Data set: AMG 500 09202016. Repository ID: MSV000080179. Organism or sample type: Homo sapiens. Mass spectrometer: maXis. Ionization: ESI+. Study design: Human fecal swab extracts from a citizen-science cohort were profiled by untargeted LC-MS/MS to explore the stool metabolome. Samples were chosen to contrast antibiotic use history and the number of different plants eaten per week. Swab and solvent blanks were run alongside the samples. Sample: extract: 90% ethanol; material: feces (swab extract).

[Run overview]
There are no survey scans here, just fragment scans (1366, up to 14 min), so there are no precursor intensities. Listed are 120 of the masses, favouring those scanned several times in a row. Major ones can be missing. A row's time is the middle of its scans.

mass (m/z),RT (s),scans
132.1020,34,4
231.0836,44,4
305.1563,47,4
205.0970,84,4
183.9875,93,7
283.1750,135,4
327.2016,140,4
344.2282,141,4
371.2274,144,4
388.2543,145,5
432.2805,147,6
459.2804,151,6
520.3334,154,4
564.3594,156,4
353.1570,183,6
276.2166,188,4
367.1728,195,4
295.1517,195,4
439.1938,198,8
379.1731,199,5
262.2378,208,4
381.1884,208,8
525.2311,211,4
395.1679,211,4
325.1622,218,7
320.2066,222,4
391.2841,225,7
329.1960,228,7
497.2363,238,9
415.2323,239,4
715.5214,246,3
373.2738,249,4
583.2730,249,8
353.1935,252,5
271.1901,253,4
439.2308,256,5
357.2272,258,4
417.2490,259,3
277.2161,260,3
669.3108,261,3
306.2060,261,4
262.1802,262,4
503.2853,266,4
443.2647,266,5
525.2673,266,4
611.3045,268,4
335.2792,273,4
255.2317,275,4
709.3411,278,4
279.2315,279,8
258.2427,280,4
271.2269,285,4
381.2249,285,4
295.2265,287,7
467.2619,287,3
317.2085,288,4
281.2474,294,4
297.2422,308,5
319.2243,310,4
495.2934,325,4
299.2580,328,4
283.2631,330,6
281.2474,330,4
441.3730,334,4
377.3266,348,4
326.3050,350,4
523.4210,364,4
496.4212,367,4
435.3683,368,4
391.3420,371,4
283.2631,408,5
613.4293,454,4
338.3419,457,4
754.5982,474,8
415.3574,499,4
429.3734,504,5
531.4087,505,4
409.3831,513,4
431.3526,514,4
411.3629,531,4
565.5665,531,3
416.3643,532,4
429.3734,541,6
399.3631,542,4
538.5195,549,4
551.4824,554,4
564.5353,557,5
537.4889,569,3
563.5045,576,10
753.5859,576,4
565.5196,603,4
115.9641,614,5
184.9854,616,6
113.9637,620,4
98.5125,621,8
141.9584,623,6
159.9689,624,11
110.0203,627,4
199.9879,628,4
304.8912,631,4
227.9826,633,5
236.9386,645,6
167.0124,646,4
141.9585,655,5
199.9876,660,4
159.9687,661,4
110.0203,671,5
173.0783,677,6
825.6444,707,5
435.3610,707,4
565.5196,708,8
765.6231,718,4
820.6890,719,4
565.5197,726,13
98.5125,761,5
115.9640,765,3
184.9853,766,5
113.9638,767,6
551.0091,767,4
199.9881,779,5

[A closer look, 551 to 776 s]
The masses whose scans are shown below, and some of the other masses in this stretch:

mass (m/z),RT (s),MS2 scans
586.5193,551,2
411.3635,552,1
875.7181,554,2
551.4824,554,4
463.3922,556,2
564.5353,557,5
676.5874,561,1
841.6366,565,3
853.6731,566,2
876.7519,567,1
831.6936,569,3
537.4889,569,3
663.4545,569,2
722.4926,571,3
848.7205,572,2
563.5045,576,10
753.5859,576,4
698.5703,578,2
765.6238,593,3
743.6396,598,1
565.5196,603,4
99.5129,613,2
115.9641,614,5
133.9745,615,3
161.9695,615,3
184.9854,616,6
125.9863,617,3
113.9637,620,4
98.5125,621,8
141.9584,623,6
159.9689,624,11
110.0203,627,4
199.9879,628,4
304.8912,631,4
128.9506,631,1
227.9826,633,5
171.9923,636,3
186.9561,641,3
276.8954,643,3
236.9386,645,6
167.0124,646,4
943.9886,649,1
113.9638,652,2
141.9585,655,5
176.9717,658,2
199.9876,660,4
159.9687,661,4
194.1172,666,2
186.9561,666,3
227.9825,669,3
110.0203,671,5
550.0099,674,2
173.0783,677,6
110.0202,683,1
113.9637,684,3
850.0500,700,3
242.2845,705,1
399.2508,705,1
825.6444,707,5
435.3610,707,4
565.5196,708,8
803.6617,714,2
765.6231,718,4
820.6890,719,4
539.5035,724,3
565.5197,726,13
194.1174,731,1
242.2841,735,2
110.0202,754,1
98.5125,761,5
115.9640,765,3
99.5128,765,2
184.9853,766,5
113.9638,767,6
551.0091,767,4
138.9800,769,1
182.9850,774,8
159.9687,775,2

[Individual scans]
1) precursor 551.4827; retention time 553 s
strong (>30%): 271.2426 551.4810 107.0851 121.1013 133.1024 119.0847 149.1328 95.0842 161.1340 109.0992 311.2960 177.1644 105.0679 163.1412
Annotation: Best ion formula, uncertain: C38H63O2+.

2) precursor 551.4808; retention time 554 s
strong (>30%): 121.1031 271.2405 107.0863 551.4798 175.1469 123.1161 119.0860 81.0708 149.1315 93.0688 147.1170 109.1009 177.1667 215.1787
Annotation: Best ion formula, uncertain: C38H63O2+. This scan alone may not settle the call.

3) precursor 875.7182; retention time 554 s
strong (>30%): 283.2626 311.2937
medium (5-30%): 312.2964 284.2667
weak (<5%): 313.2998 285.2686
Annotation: [M+H]+ of C50H98O11; a weak lead is CCCCCCCCCCCCCCCCCC(=O)OCCOCCOCCOCCOCCOCCOCCOCCOC(=O)CCCCCCCCCCCCCCC or something close to it. Estimated probability 0.51.
Peak assignments: 283.2626 C18H35O2+; 311.2937 C20H39O2+
Possible structures for C50H98O11 [M+H]+ (probability): CCCCCCCCCCCCCCCCCC(=O)OCCOCCOCCOCCOCCOCCOCCOCCOC(=O)CCCCCCCCCCCCCCC, p=0.40; other, p=0.60

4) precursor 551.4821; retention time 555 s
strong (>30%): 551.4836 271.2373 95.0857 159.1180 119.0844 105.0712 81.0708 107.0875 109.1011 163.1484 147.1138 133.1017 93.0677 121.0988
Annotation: Best ion formula, uncertain: C38H63O2+.

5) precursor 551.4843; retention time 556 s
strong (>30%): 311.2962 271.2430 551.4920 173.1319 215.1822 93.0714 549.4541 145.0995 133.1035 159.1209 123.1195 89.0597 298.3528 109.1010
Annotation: Best ion formula, uncertain: C38H63O2+. This scan alone may not settle the call.

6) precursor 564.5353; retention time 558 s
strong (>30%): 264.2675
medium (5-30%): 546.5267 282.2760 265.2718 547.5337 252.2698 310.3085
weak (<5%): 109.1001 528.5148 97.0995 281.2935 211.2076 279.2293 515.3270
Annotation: Composition C36H70NO3+; not identified further. This scan alone may not settle the call.

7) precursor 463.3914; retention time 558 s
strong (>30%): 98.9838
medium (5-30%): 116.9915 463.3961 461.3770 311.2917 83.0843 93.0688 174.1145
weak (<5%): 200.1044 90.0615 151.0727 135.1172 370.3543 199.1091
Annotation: Best ion formula, uncertain: C26H56O4P+. Estimated probability 0.51.
Peak assignments: 98.9838 H4O4P+; 463.3961 C26H56O4P+ precursor

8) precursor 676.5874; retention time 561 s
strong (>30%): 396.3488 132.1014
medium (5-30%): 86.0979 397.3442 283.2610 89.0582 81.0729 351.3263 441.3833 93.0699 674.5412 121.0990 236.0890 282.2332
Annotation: Best ion formula, uncertain: C42H78NO5+.

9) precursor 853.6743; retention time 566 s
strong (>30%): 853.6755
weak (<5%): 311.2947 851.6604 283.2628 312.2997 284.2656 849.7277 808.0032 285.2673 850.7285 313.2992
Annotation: Composition C48H94NaO10+; not identified further. This ion alone may not settle the call.

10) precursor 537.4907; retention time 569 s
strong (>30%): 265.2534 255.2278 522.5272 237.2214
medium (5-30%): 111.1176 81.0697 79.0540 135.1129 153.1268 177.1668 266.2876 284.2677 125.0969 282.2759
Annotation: Small ions: 135.1129 C5H15N2O2+, 81.0697 C6H9+, 79.0540 C6H7+.

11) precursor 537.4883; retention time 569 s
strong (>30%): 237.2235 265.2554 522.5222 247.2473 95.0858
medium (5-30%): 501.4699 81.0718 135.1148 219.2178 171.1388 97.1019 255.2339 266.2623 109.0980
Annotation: Best ion formula, uncertain: C34H65O4+. Some main peaks are unassigned, so the spectrum may be mixed.

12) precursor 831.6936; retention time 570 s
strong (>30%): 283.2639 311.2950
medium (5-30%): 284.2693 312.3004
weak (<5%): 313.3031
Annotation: Best ion formula, uncertain: C48H95O10+. This ion alone may not settle the call. Estimated probability 0.77.
Peak assignments: 283.2639 C18H35O2+; 311.2950 C20H39O2+

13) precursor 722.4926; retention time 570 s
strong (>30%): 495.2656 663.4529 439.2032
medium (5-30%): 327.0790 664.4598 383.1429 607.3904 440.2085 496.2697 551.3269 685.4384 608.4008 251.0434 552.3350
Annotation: Best ion formula, uncertain: C44H69NO5P+. Estimated probability 0.58.
Peak assignments: 327.0790 C18H16O4P+; 439.2032 C26H32O4P+; 495.2656 C30H40O4P+; 551.3269 C34H48O4P+; 607.3904 C38H56O4P+; 663.4529 C42H64O4P+ loss of C2H5NO; 664.4598 C42H65O4P+•

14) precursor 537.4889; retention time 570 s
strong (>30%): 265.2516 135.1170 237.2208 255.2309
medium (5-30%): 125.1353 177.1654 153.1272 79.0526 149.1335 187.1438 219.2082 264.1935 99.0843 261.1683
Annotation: Best ion formula, uncertain: C34H65O4+.

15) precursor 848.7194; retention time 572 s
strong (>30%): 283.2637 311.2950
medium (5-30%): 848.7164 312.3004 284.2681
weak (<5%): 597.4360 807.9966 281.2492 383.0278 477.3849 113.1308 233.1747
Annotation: [M+NH4]+ of C48H94O10; a weak lead is CCCCCCCCCCCCCCCCCC(=O)OCCOCCOCCOCCOCCOCCOCCOC(=O)CCCCCCCCCCCCCCC or something close to it. Estimated probability 0.53. Likely class: Glycerolipids.
Peak assignments: 283.2637 C18H35O2+; 311.2950 C20H39O2+; 848.7164 C48H98NO10+ precursor
Possible structures for C48H94O10 [M+NH4]+ (probability): CCCCCCCCCCCCCCCCCC(=O)OCCOCCOCCOCCOCCOCCOCCOC(=O)CCCCCCCCCCCCCCC, p=0.43; other, p=0.57

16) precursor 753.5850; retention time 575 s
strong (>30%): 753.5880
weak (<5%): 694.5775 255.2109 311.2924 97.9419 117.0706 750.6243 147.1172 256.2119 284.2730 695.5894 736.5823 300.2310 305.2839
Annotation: Small ions: 147.1172 C11H15+.

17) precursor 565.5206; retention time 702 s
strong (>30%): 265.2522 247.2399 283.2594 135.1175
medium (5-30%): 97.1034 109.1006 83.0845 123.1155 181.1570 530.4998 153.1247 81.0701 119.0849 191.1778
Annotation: Best ion formula, uncertain: C36H69O4+.

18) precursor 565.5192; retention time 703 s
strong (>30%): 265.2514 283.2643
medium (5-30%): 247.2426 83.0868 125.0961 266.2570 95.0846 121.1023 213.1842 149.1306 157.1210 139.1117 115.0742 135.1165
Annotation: Composition C36H69O4+; not identified further.

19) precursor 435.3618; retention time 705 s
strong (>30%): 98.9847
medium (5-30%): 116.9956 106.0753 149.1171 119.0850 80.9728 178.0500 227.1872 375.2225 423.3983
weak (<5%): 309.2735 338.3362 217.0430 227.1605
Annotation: Ion C24H52O4P+, likely [M+H]+ of C24H51O4P; structure open. Estimated probability 0.86. Likely class: Organic phosphoric acids and derivatives.
Peak assignments: 80.9728 H2O3P+; 98.9847 H4O4P+; 119.0850 C9H11+

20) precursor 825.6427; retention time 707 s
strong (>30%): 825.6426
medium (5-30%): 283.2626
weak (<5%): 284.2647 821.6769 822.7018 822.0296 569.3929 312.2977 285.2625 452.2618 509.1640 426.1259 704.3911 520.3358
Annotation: No annotation.

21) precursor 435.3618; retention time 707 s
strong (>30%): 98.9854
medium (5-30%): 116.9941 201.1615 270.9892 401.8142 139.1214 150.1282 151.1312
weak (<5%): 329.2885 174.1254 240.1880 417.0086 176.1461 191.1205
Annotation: Composition C24H52O4P+; not identified further. This scan alone may not settle the call.

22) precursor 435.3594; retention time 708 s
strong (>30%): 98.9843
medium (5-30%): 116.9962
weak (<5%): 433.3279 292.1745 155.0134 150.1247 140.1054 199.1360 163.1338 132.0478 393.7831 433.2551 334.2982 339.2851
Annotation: [M+H]+ of C24H51O4P; a weak lead is Tris(2-ethylhexyl)phosphate, CCCCC(CC)COP(=O)(OCC(CC)CCCC)OCC(CC)CCCC or something close to it. This scan alone may not settle the call. Estimated probability 0.52.
Peak assignments: 98.9843 H4O4P+
Possible structures for C24H51O4P [M+H]+ (probability): Tris(2-ethylhexyl)phosphate, CCCCC(CC)COP(=O)(OCC(CC)CCCC)OCC(CC)CCCC, p=0.32; didodecyl hydrogen phosphate, CCCCCCCCCCCCOP(=O)(O)OCCCCCCCCCCCC, p=0.04; trioctyl phosphate, CCCCCCCCOP(=O)(OCCCCCCCC)OCCCCCCCC, p=0.03; other, p=0.61

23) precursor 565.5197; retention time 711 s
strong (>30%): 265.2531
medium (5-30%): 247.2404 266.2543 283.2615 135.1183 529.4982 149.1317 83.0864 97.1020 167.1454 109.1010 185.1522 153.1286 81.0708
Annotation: Composition C36H69O4+; not identified further. Estimated probability 0.98. Likely class: Fatty Acyls. This scan alone may not settle the call.
Peak assignments: 81.0708 C6H9+; 83.0864 C6H11+; 97.1020 C7H13+; 109.1010 C8H13+; 149.1317 C11H17+; 265.2531 C18H33O+; 529.4982 C36H65O2+ loss of 2 H2O

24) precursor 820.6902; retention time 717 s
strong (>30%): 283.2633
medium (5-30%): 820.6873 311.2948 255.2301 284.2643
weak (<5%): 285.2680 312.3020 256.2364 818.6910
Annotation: Best ion formula, uncertain: C46H94NO10+. Estimated probability 0.70.
Peak assignments: 283.2633 C18H35O2+; 311.2948 C20H39O2+; 820.6873 C46H94NO10+ precursor
Possible structures for C46H90O10 [M+NH4]+ (probability): CCCCCCCCCCCCCCCC(=O)OCCOCCOCCOCCOCCOCCOCCOC(=O)CCCCCCCCCCCCCCC, p=0.41; other, p=0.59

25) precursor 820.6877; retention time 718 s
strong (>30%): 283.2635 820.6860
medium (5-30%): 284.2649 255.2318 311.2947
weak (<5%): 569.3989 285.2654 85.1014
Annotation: Best ion formula, uncertain: C46H94NO10+. Estimated probability 0.70.
Peak assignments: 255.2318 C16H31O2+; 283.2635 C18H35O2+; 311.2947 C20H39O2+; 820.6860 C46H94NO10+ precursor
Possible structures for C46H90O10 [M+NH4]+ (probability): CCCCCCCCCCCCCCCC(=O)OCCOCCOCCOCCOCCOCCOCCOC(=O)CCCCCCCCCCCCCCC, p=0.41; other, p=0.59

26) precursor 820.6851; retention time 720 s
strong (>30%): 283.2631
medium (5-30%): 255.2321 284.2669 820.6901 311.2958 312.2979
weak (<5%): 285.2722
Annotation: Best ion formula, uncertain: C46H94NO10+. Estimated probability 0.70.
Peak assignments: 255.2321 C16H31O2+; 283.2631 C18H35O2+; 820.6901 C46H94NO10+ precursor
Possible structures for C46H90O10 [M+NH4]+ (probability): CCCCCCCCCCCCCCCC(=O)OCCOCCOCCOCCOCCOCCOCCOC(=O)CCCCCCCCCCCCCCC, p=0.40; other, p=0.60

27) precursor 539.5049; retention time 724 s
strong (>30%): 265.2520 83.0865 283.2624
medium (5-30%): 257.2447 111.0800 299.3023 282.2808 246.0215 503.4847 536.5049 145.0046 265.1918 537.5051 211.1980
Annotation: Best ion formula, uncertain: C34H67O4+. This scan alone may not settle the call. Some main peaks are unassigned, so the spectrum may be mixed.

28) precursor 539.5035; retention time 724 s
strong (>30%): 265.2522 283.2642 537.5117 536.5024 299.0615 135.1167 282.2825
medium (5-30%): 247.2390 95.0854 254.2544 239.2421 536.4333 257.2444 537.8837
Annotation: Composition C34H67O4+; not identified further. Some main peaks are unassigned, so the spectrum may be mixed.

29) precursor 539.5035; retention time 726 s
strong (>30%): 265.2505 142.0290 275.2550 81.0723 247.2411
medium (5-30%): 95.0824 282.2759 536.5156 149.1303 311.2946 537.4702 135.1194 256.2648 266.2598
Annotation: Best ion formula, uncertain: C34H67O4+. Some main peaks are unassigned, so the spectrum may be mixed.

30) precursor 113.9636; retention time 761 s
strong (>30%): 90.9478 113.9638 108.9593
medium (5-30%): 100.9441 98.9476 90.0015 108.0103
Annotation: Likely inorganic or metal-containing ion. Estimated probability 0.80.

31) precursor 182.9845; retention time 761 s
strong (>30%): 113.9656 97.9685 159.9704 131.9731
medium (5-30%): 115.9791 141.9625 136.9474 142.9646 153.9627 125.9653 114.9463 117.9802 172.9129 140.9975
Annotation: Likely inorganic or metal-containing ion. Estimated probability 0.80.

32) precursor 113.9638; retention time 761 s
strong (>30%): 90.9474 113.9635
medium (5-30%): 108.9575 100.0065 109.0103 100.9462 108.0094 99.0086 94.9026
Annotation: Likely inorganic or metal-containing ion. Estimated probability 0.80.

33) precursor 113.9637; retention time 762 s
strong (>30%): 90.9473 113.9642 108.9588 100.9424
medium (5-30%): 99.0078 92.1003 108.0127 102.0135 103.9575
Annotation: Likely inorganic or metal-containing ion. Estimated probability 0.80.

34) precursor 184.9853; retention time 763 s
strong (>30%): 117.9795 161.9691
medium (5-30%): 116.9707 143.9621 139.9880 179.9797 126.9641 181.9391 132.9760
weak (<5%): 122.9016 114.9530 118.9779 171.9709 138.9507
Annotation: Likely inorganic or metal-containing ion. Estimated probability 0.80.

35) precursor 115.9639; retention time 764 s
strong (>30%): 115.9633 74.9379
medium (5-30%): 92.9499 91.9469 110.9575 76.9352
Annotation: Likely inorganic or metal-containing ion. Estimated probability 0.80.

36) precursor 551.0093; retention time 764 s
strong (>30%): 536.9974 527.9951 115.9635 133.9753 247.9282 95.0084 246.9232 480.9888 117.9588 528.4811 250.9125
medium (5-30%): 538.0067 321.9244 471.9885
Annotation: Likely inorganic or metal-containing ion. Estimated probability 0.65.

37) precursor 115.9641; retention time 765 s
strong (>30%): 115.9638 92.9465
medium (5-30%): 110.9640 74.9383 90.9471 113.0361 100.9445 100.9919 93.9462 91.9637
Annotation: Likely inorganic or metal-containing ion. Estimated probability 0.65.

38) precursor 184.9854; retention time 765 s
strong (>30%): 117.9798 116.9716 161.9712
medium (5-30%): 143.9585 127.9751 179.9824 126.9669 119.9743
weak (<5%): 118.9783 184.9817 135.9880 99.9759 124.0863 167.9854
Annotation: Likely inorganic or metal-containing ion. Estimated probability 0.80.

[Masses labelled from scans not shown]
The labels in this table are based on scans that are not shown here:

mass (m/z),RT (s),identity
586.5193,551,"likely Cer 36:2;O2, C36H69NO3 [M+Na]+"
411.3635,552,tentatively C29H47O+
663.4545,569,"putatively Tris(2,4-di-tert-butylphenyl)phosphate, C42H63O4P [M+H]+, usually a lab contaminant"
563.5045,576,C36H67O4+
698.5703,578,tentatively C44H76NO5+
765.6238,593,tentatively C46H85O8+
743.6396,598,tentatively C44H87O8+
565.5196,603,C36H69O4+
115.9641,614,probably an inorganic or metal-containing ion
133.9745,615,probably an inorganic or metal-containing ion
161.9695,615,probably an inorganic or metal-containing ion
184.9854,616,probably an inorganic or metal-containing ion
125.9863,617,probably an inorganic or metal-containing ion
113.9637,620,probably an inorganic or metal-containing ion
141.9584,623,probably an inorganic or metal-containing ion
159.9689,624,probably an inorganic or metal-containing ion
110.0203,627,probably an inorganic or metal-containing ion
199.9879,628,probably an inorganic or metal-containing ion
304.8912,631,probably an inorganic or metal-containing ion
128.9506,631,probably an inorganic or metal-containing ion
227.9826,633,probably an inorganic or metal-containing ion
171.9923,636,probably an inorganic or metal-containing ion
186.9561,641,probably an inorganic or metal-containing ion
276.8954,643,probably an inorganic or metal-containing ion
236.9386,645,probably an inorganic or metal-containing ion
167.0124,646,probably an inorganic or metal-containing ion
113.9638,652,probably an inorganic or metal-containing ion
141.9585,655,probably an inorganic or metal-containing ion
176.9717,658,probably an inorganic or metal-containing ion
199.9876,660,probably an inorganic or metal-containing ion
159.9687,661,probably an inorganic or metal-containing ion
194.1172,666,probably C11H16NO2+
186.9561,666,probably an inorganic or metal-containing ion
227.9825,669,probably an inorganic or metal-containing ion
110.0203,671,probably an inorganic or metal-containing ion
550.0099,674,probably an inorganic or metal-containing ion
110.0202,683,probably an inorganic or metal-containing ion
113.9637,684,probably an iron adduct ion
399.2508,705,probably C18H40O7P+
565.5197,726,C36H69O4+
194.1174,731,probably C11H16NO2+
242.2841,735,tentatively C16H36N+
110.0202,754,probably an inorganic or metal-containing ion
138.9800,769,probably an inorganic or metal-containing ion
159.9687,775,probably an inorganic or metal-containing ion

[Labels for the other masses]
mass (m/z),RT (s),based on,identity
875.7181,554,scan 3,"tentatively CCCCCCCCCCCCCCCCCC(=O)OCCOCCOCCOCCOCCOCCOCCOCCOC(=O)CCCCCCCCCCCCCCC or an isomer, C50H98O11 [M+H]+, usually a lab contaminant"
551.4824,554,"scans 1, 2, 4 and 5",tentatively C38H63O2+
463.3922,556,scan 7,tentatively C26H56O4P+
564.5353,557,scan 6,probably C36H70NO3+
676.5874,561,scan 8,tentatively C42H78NO5+
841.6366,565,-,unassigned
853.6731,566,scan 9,probably C48H94NaO10+
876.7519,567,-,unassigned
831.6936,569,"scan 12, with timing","probably [M+H]+ of the molecule that gives 848.7205 (C48H94O10), usually a lab contaminant"
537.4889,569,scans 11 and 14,tentatively C34H65O4+ (the spectrum may be mixed)
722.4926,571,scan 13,tentatively C44H69NO5P+
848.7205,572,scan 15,"tentatively CCCCCCCCCCCCCCCCCC(=O)OCCOCCOCCOCCOCCOCCOCCOC(=O)CCCCCCCCCCCCCCC or an isomer, C48H94O10 [M+NH4]+, usually a lab contaminant"
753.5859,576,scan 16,unassigned
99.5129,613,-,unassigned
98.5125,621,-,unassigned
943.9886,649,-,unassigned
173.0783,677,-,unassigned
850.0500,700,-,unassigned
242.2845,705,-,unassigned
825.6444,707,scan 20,unassigned
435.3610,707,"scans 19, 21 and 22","tentatively Tris(2-ethylhexyl)phosphate or an isomer, C24H51O4P [M+H]+, usually a lab contaminant"
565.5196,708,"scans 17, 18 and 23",tentatively C36H69O4+
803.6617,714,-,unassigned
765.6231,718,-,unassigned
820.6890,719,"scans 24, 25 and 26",tentatively C46H94NO10+
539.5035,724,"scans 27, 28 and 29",tentatively C34H67O4+ (the spectrum may be mixed)
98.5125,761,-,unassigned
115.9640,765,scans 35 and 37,probably an inorganic or metal-containing ion
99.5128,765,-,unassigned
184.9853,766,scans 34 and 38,probably an inorganic or metal-containing ion
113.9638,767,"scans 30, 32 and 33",probably an inorganic or metal-containing ion
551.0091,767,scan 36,probably an inorganic or metal-containing ion
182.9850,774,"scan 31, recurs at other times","probably an inorganic or metal-containing ion (perhaps background, or a peak's tail)"

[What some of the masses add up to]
- At 572 s, 2 masses probably come from one molecule, tentatively CCCCCCCCCCCCCCCCCC(=O)OCCOCCOCCOCCOCCOCCOCCOC(=O)CCCCCCCCCCCCCCC or an isomer (C48H94O10), usually a lab contaminant: 848.7205 [M+NH4]+ and 831.6936 [M+H]+.